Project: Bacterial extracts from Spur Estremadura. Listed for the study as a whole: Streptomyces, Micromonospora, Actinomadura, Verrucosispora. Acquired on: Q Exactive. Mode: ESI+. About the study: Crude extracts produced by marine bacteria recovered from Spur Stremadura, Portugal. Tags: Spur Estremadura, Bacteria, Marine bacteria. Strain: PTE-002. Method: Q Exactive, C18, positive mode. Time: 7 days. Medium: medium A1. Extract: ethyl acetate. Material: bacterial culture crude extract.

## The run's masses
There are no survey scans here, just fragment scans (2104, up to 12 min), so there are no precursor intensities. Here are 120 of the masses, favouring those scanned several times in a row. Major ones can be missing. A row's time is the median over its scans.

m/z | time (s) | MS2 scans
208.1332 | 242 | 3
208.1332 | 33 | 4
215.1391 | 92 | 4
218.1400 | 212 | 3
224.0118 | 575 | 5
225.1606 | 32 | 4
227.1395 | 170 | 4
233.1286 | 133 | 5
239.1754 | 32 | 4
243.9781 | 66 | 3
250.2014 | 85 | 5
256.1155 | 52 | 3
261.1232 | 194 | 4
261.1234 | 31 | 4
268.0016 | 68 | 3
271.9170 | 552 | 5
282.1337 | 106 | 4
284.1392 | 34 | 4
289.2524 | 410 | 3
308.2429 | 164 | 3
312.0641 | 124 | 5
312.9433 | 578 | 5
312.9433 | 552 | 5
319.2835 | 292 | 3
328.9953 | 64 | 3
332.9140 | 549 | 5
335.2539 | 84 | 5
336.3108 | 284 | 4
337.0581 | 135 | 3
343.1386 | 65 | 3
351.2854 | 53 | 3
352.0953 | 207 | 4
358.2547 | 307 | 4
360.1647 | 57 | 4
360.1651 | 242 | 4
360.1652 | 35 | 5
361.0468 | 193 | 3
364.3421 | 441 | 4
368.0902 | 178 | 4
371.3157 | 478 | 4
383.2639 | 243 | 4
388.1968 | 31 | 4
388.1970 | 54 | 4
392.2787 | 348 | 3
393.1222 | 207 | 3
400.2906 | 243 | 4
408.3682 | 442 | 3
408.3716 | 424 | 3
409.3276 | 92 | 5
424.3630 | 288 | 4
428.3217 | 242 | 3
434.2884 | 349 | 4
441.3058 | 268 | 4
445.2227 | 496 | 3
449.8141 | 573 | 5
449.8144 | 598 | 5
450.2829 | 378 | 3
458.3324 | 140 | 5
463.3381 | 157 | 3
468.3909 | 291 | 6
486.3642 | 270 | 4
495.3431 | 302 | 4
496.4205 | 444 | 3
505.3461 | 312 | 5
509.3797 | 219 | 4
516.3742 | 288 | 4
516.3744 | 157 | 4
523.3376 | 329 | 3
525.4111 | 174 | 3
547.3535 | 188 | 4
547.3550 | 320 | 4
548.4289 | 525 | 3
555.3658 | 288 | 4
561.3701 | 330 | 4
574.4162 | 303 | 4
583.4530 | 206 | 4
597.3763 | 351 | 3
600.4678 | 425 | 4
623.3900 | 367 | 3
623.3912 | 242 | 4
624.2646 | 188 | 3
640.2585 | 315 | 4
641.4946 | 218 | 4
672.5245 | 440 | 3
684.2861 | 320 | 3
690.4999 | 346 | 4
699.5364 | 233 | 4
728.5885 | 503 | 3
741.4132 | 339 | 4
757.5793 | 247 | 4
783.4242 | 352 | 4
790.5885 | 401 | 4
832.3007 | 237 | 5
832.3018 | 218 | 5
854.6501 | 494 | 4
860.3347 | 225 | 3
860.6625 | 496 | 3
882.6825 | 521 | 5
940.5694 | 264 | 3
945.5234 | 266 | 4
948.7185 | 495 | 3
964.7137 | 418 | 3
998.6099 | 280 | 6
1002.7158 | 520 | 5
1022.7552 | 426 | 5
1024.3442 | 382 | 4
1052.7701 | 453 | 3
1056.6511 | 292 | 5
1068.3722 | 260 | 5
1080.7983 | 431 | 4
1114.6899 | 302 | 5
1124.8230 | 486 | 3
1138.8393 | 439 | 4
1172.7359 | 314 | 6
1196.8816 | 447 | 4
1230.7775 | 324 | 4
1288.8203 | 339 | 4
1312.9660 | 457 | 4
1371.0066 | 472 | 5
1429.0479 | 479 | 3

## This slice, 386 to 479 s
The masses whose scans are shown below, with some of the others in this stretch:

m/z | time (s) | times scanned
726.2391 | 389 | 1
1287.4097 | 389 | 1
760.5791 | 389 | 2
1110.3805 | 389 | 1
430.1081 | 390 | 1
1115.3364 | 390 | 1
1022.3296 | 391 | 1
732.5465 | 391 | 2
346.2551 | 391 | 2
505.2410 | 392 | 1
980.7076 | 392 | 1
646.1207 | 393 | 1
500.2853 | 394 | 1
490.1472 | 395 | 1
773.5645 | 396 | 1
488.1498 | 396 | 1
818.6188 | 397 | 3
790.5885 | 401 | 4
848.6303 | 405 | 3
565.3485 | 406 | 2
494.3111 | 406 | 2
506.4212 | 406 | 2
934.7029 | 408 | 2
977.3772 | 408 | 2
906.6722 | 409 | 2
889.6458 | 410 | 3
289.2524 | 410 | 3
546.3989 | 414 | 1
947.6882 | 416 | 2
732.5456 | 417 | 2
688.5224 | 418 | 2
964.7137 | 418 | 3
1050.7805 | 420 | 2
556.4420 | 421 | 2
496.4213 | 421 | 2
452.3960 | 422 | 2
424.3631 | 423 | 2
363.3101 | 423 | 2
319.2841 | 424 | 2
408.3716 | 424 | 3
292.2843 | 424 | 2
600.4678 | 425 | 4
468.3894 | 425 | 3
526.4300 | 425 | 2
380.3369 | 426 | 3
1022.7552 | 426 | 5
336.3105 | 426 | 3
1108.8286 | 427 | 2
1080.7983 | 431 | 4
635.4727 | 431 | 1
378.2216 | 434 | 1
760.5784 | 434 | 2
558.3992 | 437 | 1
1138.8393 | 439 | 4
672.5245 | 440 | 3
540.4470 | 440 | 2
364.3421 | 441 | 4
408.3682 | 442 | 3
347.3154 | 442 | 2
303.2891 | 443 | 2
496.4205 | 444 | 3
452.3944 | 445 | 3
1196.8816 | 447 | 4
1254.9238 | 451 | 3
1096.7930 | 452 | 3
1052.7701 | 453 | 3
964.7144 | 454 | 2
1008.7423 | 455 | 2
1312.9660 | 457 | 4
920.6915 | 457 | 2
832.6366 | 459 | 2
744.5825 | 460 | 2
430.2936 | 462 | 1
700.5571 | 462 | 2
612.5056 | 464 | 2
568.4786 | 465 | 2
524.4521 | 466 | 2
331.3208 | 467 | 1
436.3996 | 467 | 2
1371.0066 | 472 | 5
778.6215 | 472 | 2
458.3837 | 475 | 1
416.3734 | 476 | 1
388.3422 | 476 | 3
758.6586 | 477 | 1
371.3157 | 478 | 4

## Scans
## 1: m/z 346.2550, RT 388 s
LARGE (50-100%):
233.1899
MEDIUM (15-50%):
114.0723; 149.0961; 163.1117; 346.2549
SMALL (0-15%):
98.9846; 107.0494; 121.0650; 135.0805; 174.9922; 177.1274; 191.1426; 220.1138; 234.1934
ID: Low-mass fragments fit 135.0805 C9H11O+, 121.0650 C8H9O+. No confident formula. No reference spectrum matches.

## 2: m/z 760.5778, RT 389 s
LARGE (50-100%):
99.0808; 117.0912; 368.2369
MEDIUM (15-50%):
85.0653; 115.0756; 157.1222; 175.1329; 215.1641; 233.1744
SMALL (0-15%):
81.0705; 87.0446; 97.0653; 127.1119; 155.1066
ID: Ion formula probably C38H82NO13+. This spectrum alone may not be enough to confirm it.
Annotated peaks:
233.1744 C12H25O4+
215.1641 C12H23O3+
175.1329 C9H19O3+
157.1222 C9H17O2+
155.1066 C9H15O2+
127.1119 C8H15O+
117.0912 C6H13O2+
115.0756 C6H11O2+
99.0808 C6H11O+
97.0653 C6H9O+
87.0446 C4H7O2+
85.0653 C5H9O+
81.0705 C6H9+
Structure candidates for C38H78O13 [M+NH4]+, most likely first:
CCCCCCCCCCCCCCOCCOCCOCCOCCOCCOCCOCCOCCOCCOCCOCCOCCO 26%
none of these 74%

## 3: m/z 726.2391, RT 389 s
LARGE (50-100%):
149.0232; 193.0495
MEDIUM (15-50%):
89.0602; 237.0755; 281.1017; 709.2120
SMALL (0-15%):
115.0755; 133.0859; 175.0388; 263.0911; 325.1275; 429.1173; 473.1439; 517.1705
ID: C36H40NO15+; most likely C36H36O15 as [M+NH4]+. No structure assigned. Class: Carboxylic acids and derivatives.
Annotated peaks:
709.2120 C36H37O15+ (NH3 lost)
517.1705 C26H29O11+
473.1439 C24H25O10+
281.1017 C14H17O6+
263.0911 C14H15O5+
237.0755 C12H13O5+
193.0495 C10H9O4+
149.0232 C8H5O3+
133.0859 C6H13O3+
89.0602 C4H9O2+
Structure candidates for C36H36O15 [M+NH4]+, most likely first:
O=C1OCCOCCOC(=O)c2ccccc2C(=O)OCCOCCOC(=O)c2ccccc2C(=O)OCCOCCOC(=O)c2ccccc21 (in silico) 9%
O=C1OCCOCCOCCOC(=O)c2ccccc2C(=O)OCCOC(=O)c2ccccc2C(=O)OCCOCCOC(=O)c2ccccc21 (in silico) 4%
none of these 87%

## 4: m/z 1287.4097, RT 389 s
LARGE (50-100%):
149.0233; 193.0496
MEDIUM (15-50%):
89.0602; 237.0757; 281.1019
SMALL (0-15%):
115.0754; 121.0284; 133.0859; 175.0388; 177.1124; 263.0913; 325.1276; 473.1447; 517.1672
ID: Low-mass fragments fit 133.0859 C6H13O3+, 89.0602 C4H9O2+. Commonly read as 89.0602 (polyethylene glycol unit), though other structures fit. No confident formula. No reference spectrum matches.

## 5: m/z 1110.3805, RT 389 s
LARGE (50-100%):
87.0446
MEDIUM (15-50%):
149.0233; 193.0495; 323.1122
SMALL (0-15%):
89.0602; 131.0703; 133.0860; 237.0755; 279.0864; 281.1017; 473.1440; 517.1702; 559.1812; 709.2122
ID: Ion formula probably C54H64NO24+.
Annotated peaks:
473.1440 C24H25O10+
323.1122 C16H19O7+
281.1017 C14H17O6+
237.0755 C12H13O5+
193.0495 C10H9O4+
149.0233 C8H5O3+
133.0860 C6H13O3+
131.0703 C6H11O3+
89.0602 C4H9O2+
87.0446 C4H7O2+
Structure candidates for C54H60O24 [M+NH4]+, most likely first:
CC(=O)OCCOCCOC(=O)c1ccccc1C(=O)OCCOCCOC(=O)c1ccccc1C(=O)OCCOCCOC(=O)c1ccccc1C(=O)OCCOCCOC(=O)c1ccccc1C(=O)OCCOCCO (in silico) 16%
none of these 84%

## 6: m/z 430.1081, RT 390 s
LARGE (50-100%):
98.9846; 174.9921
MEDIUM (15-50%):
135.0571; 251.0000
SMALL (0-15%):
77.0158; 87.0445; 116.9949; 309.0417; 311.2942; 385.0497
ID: Formula candidates: C12H26NNaO12P+, score 0.29. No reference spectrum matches.

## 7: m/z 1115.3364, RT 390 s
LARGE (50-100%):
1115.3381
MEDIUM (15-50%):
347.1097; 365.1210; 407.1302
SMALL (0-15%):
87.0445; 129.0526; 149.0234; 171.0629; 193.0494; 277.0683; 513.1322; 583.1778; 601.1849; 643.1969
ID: C54H60NaO24+; most likely C54H60O24 as [M+Na]+. No structure assigned.
Annotated peaks:
1115.3381 C54H60NaO24+ (precursor)
407.1302 C18H24NaO9+
365.1210 C16H22NaO8+
347.1097 C16H20NaO7+
277.0683 C12H14NaO6+
193.0494 C10H9O4+
171.0629 C6H12NaO4+
149.0234 C8H5O3+
129.0526 C4H10NaO3+
87.0445 C4H7O2+
Structure candidates for C54H60O24 [M+Na]+, most likely first:
CC(=O)OCCOCCOC(=O)c1ccccc1C(=O)OCCOCCOC(=O)c1ccccc1C(=O)OCCOCCOC(=O)c1ccccc1C(=O)OCCOCCOC(=O)c1ccccc1C(=O)OCCOCCO (in silico) 16%
none of these 84%

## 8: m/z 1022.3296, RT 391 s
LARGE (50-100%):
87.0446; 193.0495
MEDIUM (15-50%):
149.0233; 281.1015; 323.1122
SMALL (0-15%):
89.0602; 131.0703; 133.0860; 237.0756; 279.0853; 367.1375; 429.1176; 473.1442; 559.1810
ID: Ion formula probably C50H56NO22+.
Annotated peaks:
473.1442 C24H25O10+
429.1176 C22H21O9+
323.1122 C16H19O7+
281.1015 C14H17O6+
237.0756 C12H13O5+
193.0495 C10H9O4+
149.0233 C8H5O3+
131.0703 C6H11O3+
89.0602 C4H9O2+
87.0446 C4H7O2+
Structure candidates for C50H52O22 [M+NH4]+, most likely first:
CC(=O)OCCOCCOC(=O)c1ccccc1C(=O)OCCOCCOC(=O)c1ccccc1C(=O)OCCOCCOC(=O)c1ccccc1C(=O)OCCOCCOC(=O)c1ccccc1C(=O)O (in silico) 19%
none of these 81%

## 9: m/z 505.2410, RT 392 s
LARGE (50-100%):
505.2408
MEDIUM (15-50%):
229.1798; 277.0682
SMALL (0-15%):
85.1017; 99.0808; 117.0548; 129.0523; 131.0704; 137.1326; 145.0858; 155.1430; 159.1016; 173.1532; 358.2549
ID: C25H38NaO9+; most likely C25H38O9 as [M+Na]+. No structure assigned.
Annotated peaks:
505.2408 C25H38NaO9+ (precursor)
277.0682 C12H14NaO6+
229.1798 C13H25O3+
155.1430 C10H19O+
137.1326 C10H17+
131.0704 C6H11O3+
129.0523 C4H10NaO3+
117.0548 C5H9O3+
85.1017 C6H13+
Structure candidates for C25H38O9 [M+Na]+, most likely first:
CCCCCCCCCC(=O)OCC(O)COC(=O)c1ccccc1C(=O)OCCOCCO (in silico) 15%
none of these 85%

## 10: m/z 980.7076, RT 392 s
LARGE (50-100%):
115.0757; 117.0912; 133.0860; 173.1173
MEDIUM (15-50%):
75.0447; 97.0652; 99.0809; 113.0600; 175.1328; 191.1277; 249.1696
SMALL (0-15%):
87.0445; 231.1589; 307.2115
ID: Low-mass fragments fit 173.1173 C9H17O3+, 133.0860 C6H13O3+, 117.0912 C6H13O2+, 115.0757 C6H11O2+, 113.0600 C6H9O2+, 99.0809 C6H11O+, 97.0652 C6H9O+, 87.0445 C4H7O2+, 75.0447 C3H7O2+. Commonly read as 133.0860 (polyethylene glycol unit), though other structures fit. No confident formula. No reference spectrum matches.

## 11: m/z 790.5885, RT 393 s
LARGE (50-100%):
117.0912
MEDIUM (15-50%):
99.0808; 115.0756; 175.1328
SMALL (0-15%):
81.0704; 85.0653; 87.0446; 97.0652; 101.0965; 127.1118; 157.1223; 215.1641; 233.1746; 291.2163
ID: [M+NH4]+ of C39H80O14, probably CC(O)COC(C)COC(C)COC(C)COC(C)COC(C)COC(C)COC(C)COC(C)COC(C)COC(C)COC(C)COC(C)CO. Class: Organooxygen compounds.
Annotated peaks:
291.2163 C15H31O5+
233.1746 C12H25O4+
215.1641 C12H23O3+
175.1328 C9H19O3+
157.1223 C9H17O2+
127.1118 C8H15O+
117.0912 C6H13O2+
115.0756 C6H11O2+
101.0965 C6H13O+
99.0808 C6H11O+
97.0652 C6H9O+
87.0446 C4H7O2+
85.0653 C5H9O+
81.0704 C6H9+
Structure candidates for C39H80O14 [M+NH4]+, most likely first:
CC(O)COC(C)COC(C)COC(C)COC(C)COC(C)COC(C)COC(C)COC(C)COC(C)COC(C)COC(C)COC(C)CO 75%
none of these 25%

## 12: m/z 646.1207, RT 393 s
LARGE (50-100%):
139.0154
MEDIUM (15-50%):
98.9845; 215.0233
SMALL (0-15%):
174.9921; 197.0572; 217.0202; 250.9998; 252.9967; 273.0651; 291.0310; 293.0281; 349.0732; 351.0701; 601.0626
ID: Formula candidates: C16H34NNaO22P+, score 0.09. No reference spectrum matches.

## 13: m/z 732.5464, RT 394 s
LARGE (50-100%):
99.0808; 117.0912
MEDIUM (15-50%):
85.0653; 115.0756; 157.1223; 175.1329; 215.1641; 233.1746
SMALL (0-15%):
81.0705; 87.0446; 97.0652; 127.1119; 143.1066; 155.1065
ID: Tentatively PPG (12), CC(O)COC(C)COC(C)COC(C)COC(C)COC(C)COC(C)COC(C)COC(C)COC(C)COC(C)COC(C)CO (C36H74O13, [M+NH4]+). Class: Organooxygen compounds.
Annotated peaks:
233.1746 C12H25O4+
215.1641 C12H23O3+
175.1329 C9H19O3+
157.1223 C9H17O2+
155.1065 C9H15O2+
143.1066 C8H15O2+
127.1119 C8H15O+
117.0912 C6H13O2+
115.0756 C6H11O2+
99.0808 C6H11O+
97.0652 C6H9O+
87.0446 C4H7O2+
85.0653 C5H9O+
81.0705 C6H9+
Structure candidates for C36H74O13 [M+NH4]+, most likely first:
PPG (12), CC(O)COC(C)COC(C)COC(C)COC(C)COC(C)COC(C)COC(C)COC(C)COC(C)COC(C)COC(C)CO 53%
none of these 47%

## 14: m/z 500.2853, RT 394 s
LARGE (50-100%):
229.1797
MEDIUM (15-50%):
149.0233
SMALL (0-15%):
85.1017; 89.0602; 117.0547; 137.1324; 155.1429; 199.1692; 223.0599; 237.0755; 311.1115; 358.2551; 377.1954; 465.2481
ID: Comes out with scan 9, and together they fit one molecule, C25H38O9, as [M+Na]+ there and [M+NH4]+ here. So this ion is probably C25H42NO9+.
Annotated peaks:
465.2481 C25H37O8+ (H2O + NH3 lost)
229.1797 C13H25O3+
223.0599 C11H11O5+
199.1692 C12H23O2+
149.0233 C8H5O3+
89.0602 C4H9O2+
85.1017 C6H13+

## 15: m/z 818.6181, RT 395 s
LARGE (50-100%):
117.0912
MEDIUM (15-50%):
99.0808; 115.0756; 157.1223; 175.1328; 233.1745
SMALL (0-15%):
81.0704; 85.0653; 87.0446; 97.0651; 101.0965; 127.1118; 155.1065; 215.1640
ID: Ion formula probably C41H88NO14+.
Annotated peaks:
233.1745 C12H25O4+
215.1640 C12H23O3+
175.1328 C9H19O3+
157.1223 C9H17O2+
155.1065 C9H15O2+
127.1118 C8H15O+
117.0912 C6H13O2+
115.0756 C6H11O2+
101.0965 C6H13O+
99.0808 C6H11O+
97.0651 C6H9O+
87.0446 C4H7O2+
85.0653 C5H9O+
81.0704 C6H9+

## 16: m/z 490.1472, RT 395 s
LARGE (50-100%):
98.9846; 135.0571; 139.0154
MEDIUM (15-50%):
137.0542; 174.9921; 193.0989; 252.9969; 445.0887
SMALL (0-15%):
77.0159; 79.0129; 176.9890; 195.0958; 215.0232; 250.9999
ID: Losses from the precursor: C2H7N to 445.0887. No confident formula. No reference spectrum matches.

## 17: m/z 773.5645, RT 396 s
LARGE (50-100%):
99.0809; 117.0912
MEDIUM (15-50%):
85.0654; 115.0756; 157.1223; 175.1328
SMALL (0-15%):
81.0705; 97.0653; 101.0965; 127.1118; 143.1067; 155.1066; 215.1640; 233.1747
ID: Tentatively CC(O)COC(C)COC(C)COC(C)COC(C)COC(C)COC(C)COC(C)COC(C)COC(C)COC(C)COC(C)COC(C)CO (C39H80O14, [M+H]+). Class: Organooxygen compounds.
Annotated peaks:
233.1747 C12H25O4+
215.1640 C12H23O3+
175.1328 C9H19O3+
157.1223 C9H17O2+
155.1066 C9H15O2+
143.1067 C8H15O2+
127.1118 C8H15O+
117.0912 C6H13O2+
115.0756 C6H11O2+
101.0965 C6H13O+
99.0809 C6H11O+
97.0653 C6H9O+
85.0654 C5H9O+
81.0705 C6H9+
Structure candidates for C39H80O14 [M+H]+, most likely first:
CC(O)COC(C)COC(C)COC(C)COC(C)COC(C)COC(C)COC(C)COC(C)COC(C)COC(C)COC(C)COC(C)CO 61%
none of these 39%

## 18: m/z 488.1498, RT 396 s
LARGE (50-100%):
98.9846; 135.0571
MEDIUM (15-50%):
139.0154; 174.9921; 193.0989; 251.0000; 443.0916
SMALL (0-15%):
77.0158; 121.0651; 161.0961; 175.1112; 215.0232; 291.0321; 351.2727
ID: Losses from the precursor: C2H7N to 443.0916. Formula candidates: C15H32NNaO13P+, score 0.09. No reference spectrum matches.

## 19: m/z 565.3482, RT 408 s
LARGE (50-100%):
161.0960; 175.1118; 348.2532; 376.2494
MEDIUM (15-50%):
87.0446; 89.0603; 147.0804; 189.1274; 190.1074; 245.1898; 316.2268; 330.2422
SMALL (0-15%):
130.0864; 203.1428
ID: Low-mass fragments fit 130.0864 C6H12NO2+, 89.0603 C4H9O2+, 87.0446 C4H7O2+. Commonly read as 89.0603 (polyethylene glycol unit), though other structures fit. Formula candidates: C30H49N2O8+, score 0.46. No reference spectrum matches.

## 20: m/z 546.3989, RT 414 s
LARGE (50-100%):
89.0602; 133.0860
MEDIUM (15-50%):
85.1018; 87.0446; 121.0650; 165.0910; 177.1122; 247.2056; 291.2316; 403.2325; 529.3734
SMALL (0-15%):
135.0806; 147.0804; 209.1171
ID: Tentatively CCCCCCCCCc1ccc(OCCOCCOCCOCCOCCOCCOCCO)cc1 or a related isomer (C29H52O8, [M+NH4]+). Class: Benzene and substituted derivatives.
Annotated peaks:
529.3734 C29H53O8+ (NH3 lost)
403.2325 C20H35O8+
291.2316 C19H31O2+
247.2056 C17H27O+
209.1171 C12H17O3+
165.0910 C10H13O2+
147.0804 C10H11O+
135.0806 C9H11O+
121.0650 C8H9O+
87.0446 C4H7O2+
85.1018 C6H13+
Structure candidates for C29H52O8 [M+NH4]+, most likely first:
CCCCCCCCCc1ccc(OCCOCCOCCOCCOCCOCCOCCO)cc1 22%
CCCCCCC(C)(C)c1ccc(OCCOCCOCCOCCOCCOCCOCCO)cc1 18%
none of these 60%

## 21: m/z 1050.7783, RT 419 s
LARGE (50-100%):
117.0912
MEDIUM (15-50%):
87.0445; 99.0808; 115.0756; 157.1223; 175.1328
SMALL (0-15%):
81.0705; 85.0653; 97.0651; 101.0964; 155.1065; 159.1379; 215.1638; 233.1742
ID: Low-mass fragments fit 117.0912 C6H13O2+, 115.0756 C6H11O2+, 101.0964 C6H13O+, 99.0808 C6H11O+, 97.0651 C6H9O+, 87.0445 C4H7O2+, 85.0653 C5H9O+, 81.0705 C6H9+. No confident formula. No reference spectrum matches.

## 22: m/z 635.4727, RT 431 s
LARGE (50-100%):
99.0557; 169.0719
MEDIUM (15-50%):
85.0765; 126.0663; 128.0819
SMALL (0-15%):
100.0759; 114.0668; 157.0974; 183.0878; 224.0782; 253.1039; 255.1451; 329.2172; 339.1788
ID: Low-mass fragments fit 157.0974 C7H13N2O2+, 128.0819 C5H10N3O+, 126.0663 C5H8N3O+, 100.0759 C5H10NO+, 99.0557 C4H7N2O+, 85.0765 C4H9N2+. No confident formula. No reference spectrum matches.

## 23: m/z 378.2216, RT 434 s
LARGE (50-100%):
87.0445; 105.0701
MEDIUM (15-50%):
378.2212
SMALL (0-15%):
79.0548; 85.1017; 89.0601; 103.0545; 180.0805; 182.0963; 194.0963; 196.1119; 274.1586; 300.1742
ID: C28H28N+; most likely C28H27N as [M+H]+. No structure assigned.

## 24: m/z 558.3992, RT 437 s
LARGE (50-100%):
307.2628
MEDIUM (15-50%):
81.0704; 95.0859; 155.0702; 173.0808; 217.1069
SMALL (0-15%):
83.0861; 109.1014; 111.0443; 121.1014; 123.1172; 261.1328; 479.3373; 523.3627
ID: Ion formula probably C30H56NO8+.
Annotated peaks:
523.3627 C30H51O7+ (H2O + NH3 lost)
479.3373 C28H47O6+
307.2628 C20H35O2+
261.1328 C12H21O6+
217.1069 C10H17O5+
173.0808 C8H13O4+
155.0702 C8H11O3+
123.1172 C9H15+
111.0443 C6H7O2+
109.1014 C8H13+
95.0859 C7H11+
83.0861 C6H11+
81.0704 C6H9+

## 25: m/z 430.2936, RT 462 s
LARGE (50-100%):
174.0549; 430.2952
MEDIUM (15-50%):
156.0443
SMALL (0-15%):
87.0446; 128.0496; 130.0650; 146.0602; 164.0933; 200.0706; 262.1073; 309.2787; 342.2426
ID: Formula candidates: C26H40NO4+, score 0.55. Top candidate: [M+H]+ of C26H39NO4. Assuming C26H40NO4+: assigned ions: 342.2426 C22H32NO2+, 309.2787 C20H37O2+, 262.1073 C14H16NO4+, 200.0706 C12H10NO2+, 174.0549 C10H8NO2+, 156.0443 C10H6NO+, 128.0496 C9H6N+, 87.0446 C4H7O2+. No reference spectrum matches.

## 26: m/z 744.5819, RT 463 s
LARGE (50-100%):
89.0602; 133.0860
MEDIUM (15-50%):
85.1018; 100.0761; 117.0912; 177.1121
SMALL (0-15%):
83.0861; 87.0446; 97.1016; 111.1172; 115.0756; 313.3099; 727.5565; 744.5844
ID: The ion is C38H82NO12+. Class: Organooxygen compounds.
Annotated peaks:
744.5844 C38H82NO12+ (precursor)
727.5565 C38H79O12+ (NH3 lost)
313.3099 C20H41O2+
177.1121 C8H17O4+
133.0860 C6H13O3+
117.0912 C6H13O2+
115.0756 C6H11O2+
97.1016 C7H13+
89.0602 C4H9O2+
87.0446 C4H7O2+
85.1018 C6H13+
83.0861 C6H11+

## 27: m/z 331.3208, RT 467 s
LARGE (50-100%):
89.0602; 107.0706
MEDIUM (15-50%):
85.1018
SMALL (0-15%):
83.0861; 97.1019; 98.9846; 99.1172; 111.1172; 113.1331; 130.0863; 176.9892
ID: The ion is C20H43O3+.
Annotated peaks:
107.0706 C4H11O3+
85.1018 C6H13+

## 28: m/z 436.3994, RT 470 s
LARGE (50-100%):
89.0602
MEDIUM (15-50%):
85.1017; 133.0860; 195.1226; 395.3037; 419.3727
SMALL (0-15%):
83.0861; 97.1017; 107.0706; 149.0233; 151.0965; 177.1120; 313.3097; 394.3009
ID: C24H54NO5+; most likely C24H50O5 as [M+NH4]+. No structure assigned. Class: Organooxygen compounds.
Annotated peaks:
419.3727 C24H51O5+ (NH3 lost)
195.1226 C8H19O5+
151.0965 C6H15O4+
107.0706 C4H11O3+
97.1017 C7H13+
85.1017 C6H13+
Structure candidates for C24H50O5 [M+NH4]+, most likely first:
2-[2-[2-(2-hexadecoxyethoxy)ethoxy]ethoxy]ethanol, CCCCCCCCCCCCCCCCOCCOCCOCCOCCO 48%
none of these 52%

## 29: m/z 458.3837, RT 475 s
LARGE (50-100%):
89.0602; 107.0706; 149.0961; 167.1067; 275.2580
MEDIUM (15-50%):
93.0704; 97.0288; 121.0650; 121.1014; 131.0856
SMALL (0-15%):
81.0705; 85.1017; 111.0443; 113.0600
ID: The ion is C26H52NO5+.
Annotated peaks:
275.2580 C16H35O3+
167.1067 C10H15O2+
149.0961 C10H13O+
131.0856 C10H11+
121.1014 C9H13+
121.0650 C8H9O+
113.0600 C6H9O2+
111.0443 C6H7O2+
107.0706 C4H11O3+
97.0288 C5H5O2+
93.0704 C7H9+
85.1017 C6H13+
81.0705 C6H9+

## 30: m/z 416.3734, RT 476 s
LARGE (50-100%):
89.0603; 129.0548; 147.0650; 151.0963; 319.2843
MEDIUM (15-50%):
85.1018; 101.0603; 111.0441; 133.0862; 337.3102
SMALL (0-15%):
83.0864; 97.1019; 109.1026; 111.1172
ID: Ion formula probably C24H50NO4+.
Annotated peaks:
337.3102 C22H41O2+
319.2843 C18H39O4+ (C6H11N lost)
151.0963 C6H15O4+
147.0650 C6H11O4+
129.0548 C6H9O3+
111.1172 C8H15+
111.0441 C6H7O2+
101.0603 C5H9O2+
97.1019 C7H13+
85.1018 C6H13+
83.0864 C6H11+

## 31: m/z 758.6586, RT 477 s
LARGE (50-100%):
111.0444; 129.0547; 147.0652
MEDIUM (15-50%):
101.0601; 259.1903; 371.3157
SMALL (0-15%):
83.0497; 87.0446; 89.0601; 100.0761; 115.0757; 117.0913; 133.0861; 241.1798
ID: Low-mass fragments fit 129.0547 C6H9O3+, 111.0444 C6H7O2+, 101.0601 C5H9O2+, 100.0761 C5H10NO+, 87.0446 C4H7O2+. No confident formula. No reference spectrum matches.

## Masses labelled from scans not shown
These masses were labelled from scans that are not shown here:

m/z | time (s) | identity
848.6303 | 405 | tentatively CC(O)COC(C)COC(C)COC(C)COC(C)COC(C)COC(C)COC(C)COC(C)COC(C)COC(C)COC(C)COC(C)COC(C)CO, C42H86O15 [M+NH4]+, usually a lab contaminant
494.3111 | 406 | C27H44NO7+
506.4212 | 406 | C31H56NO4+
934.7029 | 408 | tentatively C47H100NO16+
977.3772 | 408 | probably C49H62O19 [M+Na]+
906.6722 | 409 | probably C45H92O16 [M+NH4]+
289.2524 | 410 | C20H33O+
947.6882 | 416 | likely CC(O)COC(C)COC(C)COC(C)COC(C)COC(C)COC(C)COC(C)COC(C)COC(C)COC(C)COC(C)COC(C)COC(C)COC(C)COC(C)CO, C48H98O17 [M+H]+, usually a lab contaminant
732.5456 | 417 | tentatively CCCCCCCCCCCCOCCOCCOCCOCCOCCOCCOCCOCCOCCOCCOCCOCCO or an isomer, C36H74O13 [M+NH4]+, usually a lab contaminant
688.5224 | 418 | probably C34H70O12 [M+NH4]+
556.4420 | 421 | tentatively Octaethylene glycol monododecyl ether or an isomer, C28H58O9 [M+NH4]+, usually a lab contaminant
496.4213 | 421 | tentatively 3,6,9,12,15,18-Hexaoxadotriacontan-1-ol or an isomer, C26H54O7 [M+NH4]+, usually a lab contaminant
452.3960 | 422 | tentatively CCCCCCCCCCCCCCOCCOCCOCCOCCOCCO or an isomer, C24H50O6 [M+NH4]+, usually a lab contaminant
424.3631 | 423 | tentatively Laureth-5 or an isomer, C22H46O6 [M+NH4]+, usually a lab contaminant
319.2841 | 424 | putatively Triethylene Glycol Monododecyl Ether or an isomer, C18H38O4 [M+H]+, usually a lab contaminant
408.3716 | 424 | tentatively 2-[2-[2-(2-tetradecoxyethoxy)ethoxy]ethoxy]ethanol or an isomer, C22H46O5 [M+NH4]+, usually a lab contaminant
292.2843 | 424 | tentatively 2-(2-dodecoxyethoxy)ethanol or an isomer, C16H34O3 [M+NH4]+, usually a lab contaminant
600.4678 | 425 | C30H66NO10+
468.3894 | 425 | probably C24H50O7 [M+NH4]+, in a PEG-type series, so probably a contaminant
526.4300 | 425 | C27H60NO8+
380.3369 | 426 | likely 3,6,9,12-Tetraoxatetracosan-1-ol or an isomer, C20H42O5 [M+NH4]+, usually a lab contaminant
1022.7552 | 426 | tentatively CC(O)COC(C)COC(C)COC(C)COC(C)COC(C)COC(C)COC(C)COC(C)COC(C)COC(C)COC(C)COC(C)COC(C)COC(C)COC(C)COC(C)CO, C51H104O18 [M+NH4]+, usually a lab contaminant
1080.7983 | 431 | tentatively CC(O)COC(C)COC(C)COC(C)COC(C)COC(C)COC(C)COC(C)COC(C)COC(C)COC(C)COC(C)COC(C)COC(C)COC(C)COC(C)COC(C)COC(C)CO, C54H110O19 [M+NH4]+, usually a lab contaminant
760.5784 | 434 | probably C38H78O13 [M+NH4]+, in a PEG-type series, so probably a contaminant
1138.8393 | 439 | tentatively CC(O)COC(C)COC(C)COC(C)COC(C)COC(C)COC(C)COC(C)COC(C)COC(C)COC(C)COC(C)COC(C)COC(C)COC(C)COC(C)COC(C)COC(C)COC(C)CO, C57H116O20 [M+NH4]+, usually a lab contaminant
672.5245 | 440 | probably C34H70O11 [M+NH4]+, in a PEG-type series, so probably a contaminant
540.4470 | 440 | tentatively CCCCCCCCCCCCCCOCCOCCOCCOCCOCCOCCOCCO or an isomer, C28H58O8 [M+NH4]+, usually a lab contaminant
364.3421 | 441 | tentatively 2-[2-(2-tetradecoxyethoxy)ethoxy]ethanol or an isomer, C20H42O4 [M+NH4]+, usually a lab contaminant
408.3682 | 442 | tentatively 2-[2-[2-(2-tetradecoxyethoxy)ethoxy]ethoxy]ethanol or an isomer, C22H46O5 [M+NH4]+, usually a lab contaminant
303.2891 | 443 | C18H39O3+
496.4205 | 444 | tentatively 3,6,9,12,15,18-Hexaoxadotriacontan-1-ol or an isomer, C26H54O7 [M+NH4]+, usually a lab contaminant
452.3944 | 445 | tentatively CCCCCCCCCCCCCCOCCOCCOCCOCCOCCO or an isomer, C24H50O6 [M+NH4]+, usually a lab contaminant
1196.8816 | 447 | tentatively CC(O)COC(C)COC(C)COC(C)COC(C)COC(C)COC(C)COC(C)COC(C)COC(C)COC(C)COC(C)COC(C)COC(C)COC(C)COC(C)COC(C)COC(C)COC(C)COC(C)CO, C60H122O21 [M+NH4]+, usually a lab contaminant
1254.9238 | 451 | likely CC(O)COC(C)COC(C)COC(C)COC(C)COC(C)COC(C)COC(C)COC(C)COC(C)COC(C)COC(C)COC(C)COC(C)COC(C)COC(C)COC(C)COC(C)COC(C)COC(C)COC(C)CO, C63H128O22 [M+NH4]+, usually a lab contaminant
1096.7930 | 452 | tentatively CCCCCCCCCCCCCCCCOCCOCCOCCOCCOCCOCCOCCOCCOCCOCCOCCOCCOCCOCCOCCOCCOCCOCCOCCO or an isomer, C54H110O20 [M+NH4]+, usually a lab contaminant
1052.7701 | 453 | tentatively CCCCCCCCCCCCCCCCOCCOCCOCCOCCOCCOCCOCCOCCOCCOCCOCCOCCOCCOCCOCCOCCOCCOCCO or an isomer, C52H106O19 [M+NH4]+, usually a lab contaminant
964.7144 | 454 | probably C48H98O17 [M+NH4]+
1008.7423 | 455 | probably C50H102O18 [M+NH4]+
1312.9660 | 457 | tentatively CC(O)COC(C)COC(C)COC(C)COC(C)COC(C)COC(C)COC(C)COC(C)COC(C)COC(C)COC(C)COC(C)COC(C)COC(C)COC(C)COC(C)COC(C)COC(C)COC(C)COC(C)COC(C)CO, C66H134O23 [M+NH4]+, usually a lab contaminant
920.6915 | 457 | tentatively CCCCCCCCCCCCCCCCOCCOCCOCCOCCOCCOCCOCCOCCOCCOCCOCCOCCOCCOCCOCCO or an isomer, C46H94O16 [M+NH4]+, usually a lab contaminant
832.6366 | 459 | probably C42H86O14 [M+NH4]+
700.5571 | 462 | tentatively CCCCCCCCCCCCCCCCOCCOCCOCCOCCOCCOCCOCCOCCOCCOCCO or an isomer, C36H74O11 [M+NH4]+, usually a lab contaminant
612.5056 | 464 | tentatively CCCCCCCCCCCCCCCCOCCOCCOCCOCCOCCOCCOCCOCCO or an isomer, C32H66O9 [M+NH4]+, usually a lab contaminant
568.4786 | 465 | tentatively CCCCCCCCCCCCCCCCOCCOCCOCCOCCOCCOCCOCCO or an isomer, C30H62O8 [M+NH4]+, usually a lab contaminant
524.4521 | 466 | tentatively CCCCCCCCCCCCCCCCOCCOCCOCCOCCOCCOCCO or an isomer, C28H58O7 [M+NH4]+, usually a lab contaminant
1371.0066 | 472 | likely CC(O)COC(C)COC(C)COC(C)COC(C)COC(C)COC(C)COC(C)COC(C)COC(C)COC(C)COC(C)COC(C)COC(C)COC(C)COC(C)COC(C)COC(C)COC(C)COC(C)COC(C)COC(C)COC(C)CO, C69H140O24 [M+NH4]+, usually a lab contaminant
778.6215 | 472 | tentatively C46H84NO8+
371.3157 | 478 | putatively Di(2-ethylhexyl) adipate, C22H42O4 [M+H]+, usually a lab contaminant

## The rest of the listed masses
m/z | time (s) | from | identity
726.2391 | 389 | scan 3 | probably C36H36O15 [M+NH4]+
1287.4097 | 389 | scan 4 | no label
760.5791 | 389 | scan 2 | tentatively C38H82NO13+
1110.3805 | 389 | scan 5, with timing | probably [M+NH4]+ of the molecule that gives 1115.3364 (C54H60O24)
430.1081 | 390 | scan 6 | no label
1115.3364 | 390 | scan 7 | probably C54H60O24 [M+Na]+
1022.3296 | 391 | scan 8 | tentatively C50H56NO22+
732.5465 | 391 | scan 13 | tentatively PPG (12), C36H74O13 [M+NH4]+, usually a lab contaminant
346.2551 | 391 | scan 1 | no label
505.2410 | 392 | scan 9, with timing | probably [M+Na]+ of the molecule that gives 500.2853 (C25H38O9)
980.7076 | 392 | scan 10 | no label
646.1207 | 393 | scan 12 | no label
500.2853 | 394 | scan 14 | probably C25H38O9 [M+NH4]+
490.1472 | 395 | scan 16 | no label
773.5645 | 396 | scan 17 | tentatively CC(O)COC(C)COC(C)COC(C)COC(C)COC(C)COC(C)COC(C)COC(C)COC(C)COC(C)COC(C)COC(C)CO, C39H80O14 [M+H]+, usually a lab contaminant
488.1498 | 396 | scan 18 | no label
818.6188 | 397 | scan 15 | tentatively C41H88NO14+
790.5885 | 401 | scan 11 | likely CC(O)COC(C)COC(C)COC(C)COC(C)COC(C)COC(C)COC(C)COC(C)COC(C)COC(C)COC(C)COC(C)CO, C39H80O14 [M+NH4]+, usually a lab contaminant
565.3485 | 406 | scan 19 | no label
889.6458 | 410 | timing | probably [M+H]+ of the molecule that gives 906.6722 (C45H92O16)
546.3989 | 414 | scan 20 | tentatively CCCCCCCCCc1ccc(OCCOCCOCCOCCOCCOCCOCCO)cc1 or an isomer, C29H52O8 [M+NH4]+, usually a lab contaminant
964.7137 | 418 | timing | probably [M+NH4]+ of the molecule that gives 947.6882 (C48H98O17), usually a lab contaminant
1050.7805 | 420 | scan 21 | no label
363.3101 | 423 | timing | probably [M+H]+ of the molecule that gives 380.3369 (likely 3,6,9,12-Tetraoxatetracosan-1-ol or an isomer), usually a lab contaminant
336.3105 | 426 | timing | probably [M+NH4]+ of the molecule that gives 319.2841 (putatively Triethylene Glycol Monododecyl Ether or an isomer), usually a lab contaminant
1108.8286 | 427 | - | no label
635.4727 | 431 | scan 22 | no label
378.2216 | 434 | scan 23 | probably C28H27N [M+H]+
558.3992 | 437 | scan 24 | tentatively C30H56NO8+
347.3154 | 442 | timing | probably [M+H]+ of the molecule that gives 364.3421 (tentatively 2-[2-(2-tetradecoxyethoxy)ethoxy]ethanol or an isomer), usually a lab contaminant
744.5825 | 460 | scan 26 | C38H82NO12+
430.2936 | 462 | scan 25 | no label
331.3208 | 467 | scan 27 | C20H43O3+
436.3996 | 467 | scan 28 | probably C24H50O5 [M+NH4]+, in a PEG-type series, so probably a contaminant
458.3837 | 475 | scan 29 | C26H52NO5+
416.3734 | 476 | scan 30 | tentatively C24H50NO4+
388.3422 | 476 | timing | probably [M+NH4]+ of the molecule that gives 371.3157 (putatively Di(2-ethylhexyl) adipate), usually a lab contaminant
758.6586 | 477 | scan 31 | no label

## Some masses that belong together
- At 390 s, 2 masses probably come from one molecule, C54H60O24: 1115.3364 [M+Na]+ and 1110.3805 [M+NH4]+.
- At 394 s, 2 masses probably come from one molecule, C25H38O9: 500.2853 [M+NH4]+ and 505.2410 [M+Na]+.
- At 409 s, 2 masses probably come from one molecule, C45H92O16: 906.6722 [M+NH4]+ and 889.6458 [M+H]+.
- At 416 s, 2 masses probably come from one molecule, likely CC(O)COC(C)COC(C)COC(C)COC(C)COC(C)COC(C)COC(C)COC(C)COC(C)COC(C)COC(C)COC(C)COC(C)COC(C)COC(C)CO (C48H98O17), usually a lab contaminant: 947.6882 [M+H]+ and 964.7137 [M+NH4]+.
- At 424 s, 2 masses probably come from one molecule, putatively Triethylene Glycol Monododecyl Ether or an isomer (C18H38O4), usually a lab contaminant: 319.2841 [M+H]+ and 336.3105 [M+NH4]+.
- At 426 s, 2 masses probably come from one molecule, likely 3,6,9,12-Tetraoxatetracosan-1-ol or an isomer (C20H42O5), usually a lab contaminant: 380.3369 [M+NH4]+ and 363.3101 [M+H]+.
- At 441 s, 2 masses probably come from one molecule, tentatively 2-[2-(2-tetradecoxyethoxy)ethoxy]ethanol or an isomer (C20H42O4), usually a lab contaminant: 364.3421 [M+NH4]+ and 347.3154 [M+H]+.
- At 478 s, 2 masses probably come from one molecule, putatively Di(2-ethylhexyl) adipate (C22H42O4), usually a lab contaminant: 371.3157 [M+H]+ and 388.3422 [M+NH4]+.